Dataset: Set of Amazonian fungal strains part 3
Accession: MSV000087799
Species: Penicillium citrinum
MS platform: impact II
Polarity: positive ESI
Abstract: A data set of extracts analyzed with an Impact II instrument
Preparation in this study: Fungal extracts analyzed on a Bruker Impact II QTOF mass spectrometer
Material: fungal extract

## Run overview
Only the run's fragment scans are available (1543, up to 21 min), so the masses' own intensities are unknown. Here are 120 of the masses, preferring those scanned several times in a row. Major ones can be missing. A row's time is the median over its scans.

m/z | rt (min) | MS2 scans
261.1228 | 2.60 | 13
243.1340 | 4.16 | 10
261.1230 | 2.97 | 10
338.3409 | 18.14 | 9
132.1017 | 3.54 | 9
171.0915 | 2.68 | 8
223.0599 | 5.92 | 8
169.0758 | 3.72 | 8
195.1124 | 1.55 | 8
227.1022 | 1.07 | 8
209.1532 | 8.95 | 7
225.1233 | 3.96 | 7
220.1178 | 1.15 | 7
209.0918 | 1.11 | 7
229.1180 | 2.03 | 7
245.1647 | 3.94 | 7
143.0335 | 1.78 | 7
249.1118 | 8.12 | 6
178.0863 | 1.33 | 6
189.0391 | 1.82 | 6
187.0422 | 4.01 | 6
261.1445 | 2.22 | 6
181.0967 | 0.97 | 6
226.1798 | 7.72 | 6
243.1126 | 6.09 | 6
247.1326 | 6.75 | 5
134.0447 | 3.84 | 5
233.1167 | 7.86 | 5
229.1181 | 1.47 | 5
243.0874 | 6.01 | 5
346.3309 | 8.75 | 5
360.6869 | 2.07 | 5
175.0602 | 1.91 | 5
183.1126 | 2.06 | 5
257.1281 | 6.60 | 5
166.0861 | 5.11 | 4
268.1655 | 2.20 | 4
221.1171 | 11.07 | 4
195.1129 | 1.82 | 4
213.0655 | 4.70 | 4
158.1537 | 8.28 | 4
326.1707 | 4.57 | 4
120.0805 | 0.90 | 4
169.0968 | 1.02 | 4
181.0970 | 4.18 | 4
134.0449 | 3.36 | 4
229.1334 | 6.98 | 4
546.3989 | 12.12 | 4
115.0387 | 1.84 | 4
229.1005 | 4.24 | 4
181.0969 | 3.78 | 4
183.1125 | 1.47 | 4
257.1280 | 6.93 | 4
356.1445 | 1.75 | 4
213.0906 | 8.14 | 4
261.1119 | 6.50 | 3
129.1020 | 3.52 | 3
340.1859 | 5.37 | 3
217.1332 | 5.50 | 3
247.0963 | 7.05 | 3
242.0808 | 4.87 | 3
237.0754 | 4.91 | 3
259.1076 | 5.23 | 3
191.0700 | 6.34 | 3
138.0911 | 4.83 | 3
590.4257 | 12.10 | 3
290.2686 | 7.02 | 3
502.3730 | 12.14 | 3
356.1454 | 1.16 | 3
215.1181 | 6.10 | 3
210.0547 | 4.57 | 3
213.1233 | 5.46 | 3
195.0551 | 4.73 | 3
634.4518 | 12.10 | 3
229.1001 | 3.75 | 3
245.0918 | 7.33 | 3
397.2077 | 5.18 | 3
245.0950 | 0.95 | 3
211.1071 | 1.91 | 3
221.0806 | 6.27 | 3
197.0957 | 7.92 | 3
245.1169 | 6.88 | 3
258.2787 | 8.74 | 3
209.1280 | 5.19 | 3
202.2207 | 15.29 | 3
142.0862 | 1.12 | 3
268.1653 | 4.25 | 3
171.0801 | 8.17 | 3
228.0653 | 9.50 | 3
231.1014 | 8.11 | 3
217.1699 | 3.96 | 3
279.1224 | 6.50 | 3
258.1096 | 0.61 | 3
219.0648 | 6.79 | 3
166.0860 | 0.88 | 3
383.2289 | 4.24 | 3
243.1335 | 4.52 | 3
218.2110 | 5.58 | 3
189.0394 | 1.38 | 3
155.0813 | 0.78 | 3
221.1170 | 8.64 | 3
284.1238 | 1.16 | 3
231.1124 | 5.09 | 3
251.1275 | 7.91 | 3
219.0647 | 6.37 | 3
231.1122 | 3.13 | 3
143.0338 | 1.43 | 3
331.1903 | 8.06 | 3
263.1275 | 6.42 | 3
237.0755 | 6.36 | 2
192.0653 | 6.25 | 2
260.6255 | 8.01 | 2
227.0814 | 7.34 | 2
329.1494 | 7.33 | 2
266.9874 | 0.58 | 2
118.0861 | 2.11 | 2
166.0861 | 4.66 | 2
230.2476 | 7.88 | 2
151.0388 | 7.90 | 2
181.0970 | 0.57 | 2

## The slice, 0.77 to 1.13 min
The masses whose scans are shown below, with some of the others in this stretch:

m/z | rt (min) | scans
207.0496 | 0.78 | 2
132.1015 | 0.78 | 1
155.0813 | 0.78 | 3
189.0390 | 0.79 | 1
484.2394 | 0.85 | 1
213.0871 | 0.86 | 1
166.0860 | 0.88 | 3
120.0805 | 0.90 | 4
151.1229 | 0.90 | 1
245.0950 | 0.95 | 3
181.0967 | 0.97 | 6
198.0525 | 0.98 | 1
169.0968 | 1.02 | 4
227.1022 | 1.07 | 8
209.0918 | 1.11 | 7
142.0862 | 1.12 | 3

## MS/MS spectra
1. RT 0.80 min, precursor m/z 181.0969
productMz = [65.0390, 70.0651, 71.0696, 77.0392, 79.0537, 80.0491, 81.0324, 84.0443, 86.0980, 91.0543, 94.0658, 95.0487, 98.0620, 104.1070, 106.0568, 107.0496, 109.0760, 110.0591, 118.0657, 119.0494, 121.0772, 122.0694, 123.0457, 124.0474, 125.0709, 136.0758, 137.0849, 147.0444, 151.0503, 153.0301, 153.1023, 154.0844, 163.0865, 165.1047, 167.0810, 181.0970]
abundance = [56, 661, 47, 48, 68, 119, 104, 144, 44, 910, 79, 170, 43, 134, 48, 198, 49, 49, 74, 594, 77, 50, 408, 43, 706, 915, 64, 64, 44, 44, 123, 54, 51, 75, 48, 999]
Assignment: Fragments: 136.0758 C8H10NO+, 125.0709 C6H9N2O+, 91.0543 C7H7+. Ion formula C9H13N2O2+; adduct and structure open. Estimated probability 1.00.

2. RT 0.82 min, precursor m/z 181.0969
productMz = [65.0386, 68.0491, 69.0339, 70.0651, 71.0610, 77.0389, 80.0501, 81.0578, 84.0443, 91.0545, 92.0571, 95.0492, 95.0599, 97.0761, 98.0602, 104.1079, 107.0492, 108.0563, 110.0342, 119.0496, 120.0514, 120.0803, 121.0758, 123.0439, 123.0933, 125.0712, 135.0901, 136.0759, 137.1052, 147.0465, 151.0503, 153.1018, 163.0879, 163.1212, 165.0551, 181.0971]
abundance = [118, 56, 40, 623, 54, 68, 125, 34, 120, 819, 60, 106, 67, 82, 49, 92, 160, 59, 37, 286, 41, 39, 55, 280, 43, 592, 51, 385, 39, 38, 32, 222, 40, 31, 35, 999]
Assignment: Peaks explained: 136.0759 C8H10NO+, 125.0712 C6H9N2O+, 123.0439 C7H7O2+, 119.0496 C8H7O+, 91.0545 C7H7+, 70.0651 C4H8N+. Ion formula C9H13N2O2+; adduct and structure open. Estimated probability 0.99.

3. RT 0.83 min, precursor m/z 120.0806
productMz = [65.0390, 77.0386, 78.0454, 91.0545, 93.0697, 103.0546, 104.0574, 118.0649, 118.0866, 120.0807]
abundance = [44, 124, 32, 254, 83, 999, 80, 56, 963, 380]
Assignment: Assigned ions: 103.0546 C8H7+, 93.0697 C7H9+, 91.0545 C7H7+, 77.0386 C6H5+. Ion formula C8H10N+; adduct and structure open. Possibly formed in the source. Estimated probability 1.00.

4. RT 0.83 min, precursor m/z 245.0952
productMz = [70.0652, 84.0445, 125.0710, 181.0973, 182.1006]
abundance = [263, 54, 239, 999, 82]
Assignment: Fragments: 181.0973 C9H13N2O2+, 125.0710 C6H9N2O+, 84.0445 C4H6NO+, 70.0652 C4H8N+. Tentatively Cyclo(L-Pro-OMet), C[S+]([O-])CCC1NC(=O)C2CCCN2C1=O or a related isomer (C10H16N2O3S, [M+H]+). Estimated probability 0.65. Class: Carboxylic acids and derivatives.

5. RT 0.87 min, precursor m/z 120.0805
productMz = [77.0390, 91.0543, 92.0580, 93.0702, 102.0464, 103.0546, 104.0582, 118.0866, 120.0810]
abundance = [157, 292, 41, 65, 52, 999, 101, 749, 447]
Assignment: Fragments: 103.0546 C8H7+, 93.0702 C7H9+, 91.0543 C7H7+, 77.0390 C6H5+. Ion formula C8H10N+; adduct and structure open. Possibly formed in the source. Estimated probability 1.00.

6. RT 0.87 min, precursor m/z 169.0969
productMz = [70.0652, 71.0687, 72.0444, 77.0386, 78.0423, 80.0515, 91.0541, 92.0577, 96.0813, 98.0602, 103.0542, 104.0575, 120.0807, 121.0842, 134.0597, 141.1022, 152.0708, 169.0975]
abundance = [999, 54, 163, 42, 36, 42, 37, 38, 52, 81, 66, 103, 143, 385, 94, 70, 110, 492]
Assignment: Losses from the precursor: NH3 to 152.0708. Fragment formulas: 72.0444 C3H6NO+, 70.0652 C4H8N+. [M+H]+ of C8H12N2O2; best candidate, uncertain: Cyclo(-Ala-Pro), CC1N=C(O)C2CCCN2C1=O. Estimated probability 0.65.
Chance of each structure for C8H12N2O2 [M+H]+:
- Cyclo(-Ala-Pro), CC1N=C(O)C2CCCN2C1=O, p=65%
- not listed, p=35%

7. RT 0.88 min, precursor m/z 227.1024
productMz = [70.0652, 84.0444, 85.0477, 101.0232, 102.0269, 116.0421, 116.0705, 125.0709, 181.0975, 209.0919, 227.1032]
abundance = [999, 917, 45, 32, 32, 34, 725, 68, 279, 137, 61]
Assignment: Fragment formulas: 116.0705 C5H10NO2+, 84.0444 C4H6NO+, 70.0652 C4H8N+. [M+H]+, C10H14N2O4, O=C1CCC(C(=O)N2CCCC2C(=O)O)N1, PyroGlu-Pro [level 2]. Class: Organic acids and derivatives > Carboxylic acids and derivatives.

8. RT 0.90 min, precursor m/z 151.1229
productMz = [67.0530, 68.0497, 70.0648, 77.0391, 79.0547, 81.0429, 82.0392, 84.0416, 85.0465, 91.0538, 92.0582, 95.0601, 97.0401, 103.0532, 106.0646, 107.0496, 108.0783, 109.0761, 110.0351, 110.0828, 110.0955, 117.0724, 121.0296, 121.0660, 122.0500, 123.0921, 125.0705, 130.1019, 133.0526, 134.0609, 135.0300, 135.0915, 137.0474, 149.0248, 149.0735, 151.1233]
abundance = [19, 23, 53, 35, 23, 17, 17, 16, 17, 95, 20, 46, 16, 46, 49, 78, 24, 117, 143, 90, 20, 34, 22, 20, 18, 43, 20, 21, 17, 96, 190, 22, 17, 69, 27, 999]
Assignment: Losses from the precursor: C2H4 to 123.0921, C3H6 to 109.0761, C2H7N to 106.0646, C4H8 to 95.0601. Ion formula probably C9H15N2+.

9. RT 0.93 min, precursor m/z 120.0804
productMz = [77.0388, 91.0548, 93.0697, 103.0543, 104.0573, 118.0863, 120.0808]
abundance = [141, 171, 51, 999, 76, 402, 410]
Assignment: Fragments: 103.0543 C8H7+, 93.0697 C7H9+, 91.0548 C7H7+, 77.0388 C6H5+. Ion formula C8H10N+; adduct and structure open. Possibly formed in the source. Estimated probability 1.00.

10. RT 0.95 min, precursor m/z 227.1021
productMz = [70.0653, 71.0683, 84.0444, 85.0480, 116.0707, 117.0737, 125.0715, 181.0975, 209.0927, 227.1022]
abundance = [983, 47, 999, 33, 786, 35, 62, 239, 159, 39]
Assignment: Assigned product ions: 209.0927 C10H13N2O3+, 181.0975 C9H13N2O2+, 125.0715 C6H9N2O+, 116.0707 C5H10NO2+, 84.0444 C4H6NO+, 70.0653 C4H8N+. Level 2: PyroGlu-Pro | C10H14N2O4 | [M+H]+ | O=C1CCC(C(=O)N2CCCC2C(=O)O)N1

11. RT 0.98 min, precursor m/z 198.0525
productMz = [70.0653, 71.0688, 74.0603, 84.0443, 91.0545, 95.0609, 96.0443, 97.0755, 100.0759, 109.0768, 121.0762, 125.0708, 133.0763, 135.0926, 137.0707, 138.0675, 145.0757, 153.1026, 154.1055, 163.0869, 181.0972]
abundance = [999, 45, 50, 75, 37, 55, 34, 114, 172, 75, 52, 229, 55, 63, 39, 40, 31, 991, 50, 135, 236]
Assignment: Losses from the precursor: H3PO4 to 100.0759. By mass alone: 121.0762 C7H9N2+, 95.0609 C5H7N2+, 84.0443 C4H6NO+, 74.0603 C3H8NO+, 70.0653 C4H8N+.

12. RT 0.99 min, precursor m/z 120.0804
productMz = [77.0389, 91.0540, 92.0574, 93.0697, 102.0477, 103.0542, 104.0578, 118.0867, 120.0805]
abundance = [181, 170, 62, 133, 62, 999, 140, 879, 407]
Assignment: Fragment formulas: 103.0542 C8H7+, 91.0540 C7H7+, 77.0389 C6H5+. Ion formula C8H10N+; adduct and structure open. Possibly formed in the source. Estimated probability 1.00.

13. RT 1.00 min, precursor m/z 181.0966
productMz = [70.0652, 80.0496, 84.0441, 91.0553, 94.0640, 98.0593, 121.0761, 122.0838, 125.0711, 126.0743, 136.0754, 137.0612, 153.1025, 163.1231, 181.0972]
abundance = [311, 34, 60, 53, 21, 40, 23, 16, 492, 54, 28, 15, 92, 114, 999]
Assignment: Fragment formulas: 125.0711 C6H9N2O+, 70.0652 C4H8N+. Ion formula C9H13N2O2+; adduct and structure open. Possibly formed in the source. Estimated probability 1.00.

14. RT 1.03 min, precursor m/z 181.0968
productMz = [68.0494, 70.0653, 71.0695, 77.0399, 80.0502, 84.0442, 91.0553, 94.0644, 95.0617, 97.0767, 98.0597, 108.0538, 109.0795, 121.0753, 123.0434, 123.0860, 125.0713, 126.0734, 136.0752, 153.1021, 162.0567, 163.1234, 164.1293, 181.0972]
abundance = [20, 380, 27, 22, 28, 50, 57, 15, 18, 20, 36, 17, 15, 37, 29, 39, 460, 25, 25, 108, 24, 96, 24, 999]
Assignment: Fragments: 125.0713 C6H9N2O+, 70.0653 C4H8N+. Ion formula C9H13N2O2+; adduct and structure open. Possibly formed in the source. Estimated probability 1.00.

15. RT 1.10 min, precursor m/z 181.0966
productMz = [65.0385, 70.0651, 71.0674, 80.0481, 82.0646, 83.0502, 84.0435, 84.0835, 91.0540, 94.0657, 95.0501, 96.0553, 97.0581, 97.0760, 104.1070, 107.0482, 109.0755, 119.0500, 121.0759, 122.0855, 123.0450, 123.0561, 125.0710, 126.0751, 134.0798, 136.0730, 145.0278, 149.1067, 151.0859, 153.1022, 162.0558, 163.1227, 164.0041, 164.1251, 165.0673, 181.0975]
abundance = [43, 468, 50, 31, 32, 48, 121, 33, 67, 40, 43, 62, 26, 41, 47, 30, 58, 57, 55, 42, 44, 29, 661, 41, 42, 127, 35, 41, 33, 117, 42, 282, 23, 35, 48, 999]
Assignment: Losses from the precursor: CO to 153.1022. Ion formula probably C9H13N2O2+. This scan alone may not settle the call. Estimated probability 0.85.

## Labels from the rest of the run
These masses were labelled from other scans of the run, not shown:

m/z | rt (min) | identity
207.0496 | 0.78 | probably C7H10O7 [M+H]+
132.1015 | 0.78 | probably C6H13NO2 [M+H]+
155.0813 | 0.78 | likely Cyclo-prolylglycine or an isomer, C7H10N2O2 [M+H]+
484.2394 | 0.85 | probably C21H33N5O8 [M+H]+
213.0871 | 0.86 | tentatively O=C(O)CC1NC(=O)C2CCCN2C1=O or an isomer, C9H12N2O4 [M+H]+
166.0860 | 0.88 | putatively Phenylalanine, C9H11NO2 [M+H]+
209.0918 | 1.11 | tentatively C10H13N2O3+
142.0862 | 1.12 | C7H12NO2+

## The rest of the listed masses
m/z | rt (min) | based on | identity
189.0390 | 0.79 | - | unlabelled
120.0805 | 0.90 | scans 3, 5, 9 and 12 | C8H10N+
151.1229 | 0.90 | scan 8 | tentatively C9H15N2+
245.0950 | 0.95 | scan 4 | tentatively Cyclo(L-Pro-OMet) or an isomer, C10H16N2O3S [M+H]+
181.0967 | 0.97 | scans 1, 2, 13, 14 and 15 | C9H13N2O2+
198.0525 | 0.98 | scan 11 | unlabelled
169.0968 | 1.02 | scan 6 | tentatively Cyclo(-Ala-Pro), C8H12N2O2 [M+H]+
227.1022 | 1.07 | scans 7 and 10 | putatively PyroGlu-Pro, C10H14N2O4 [M+H]+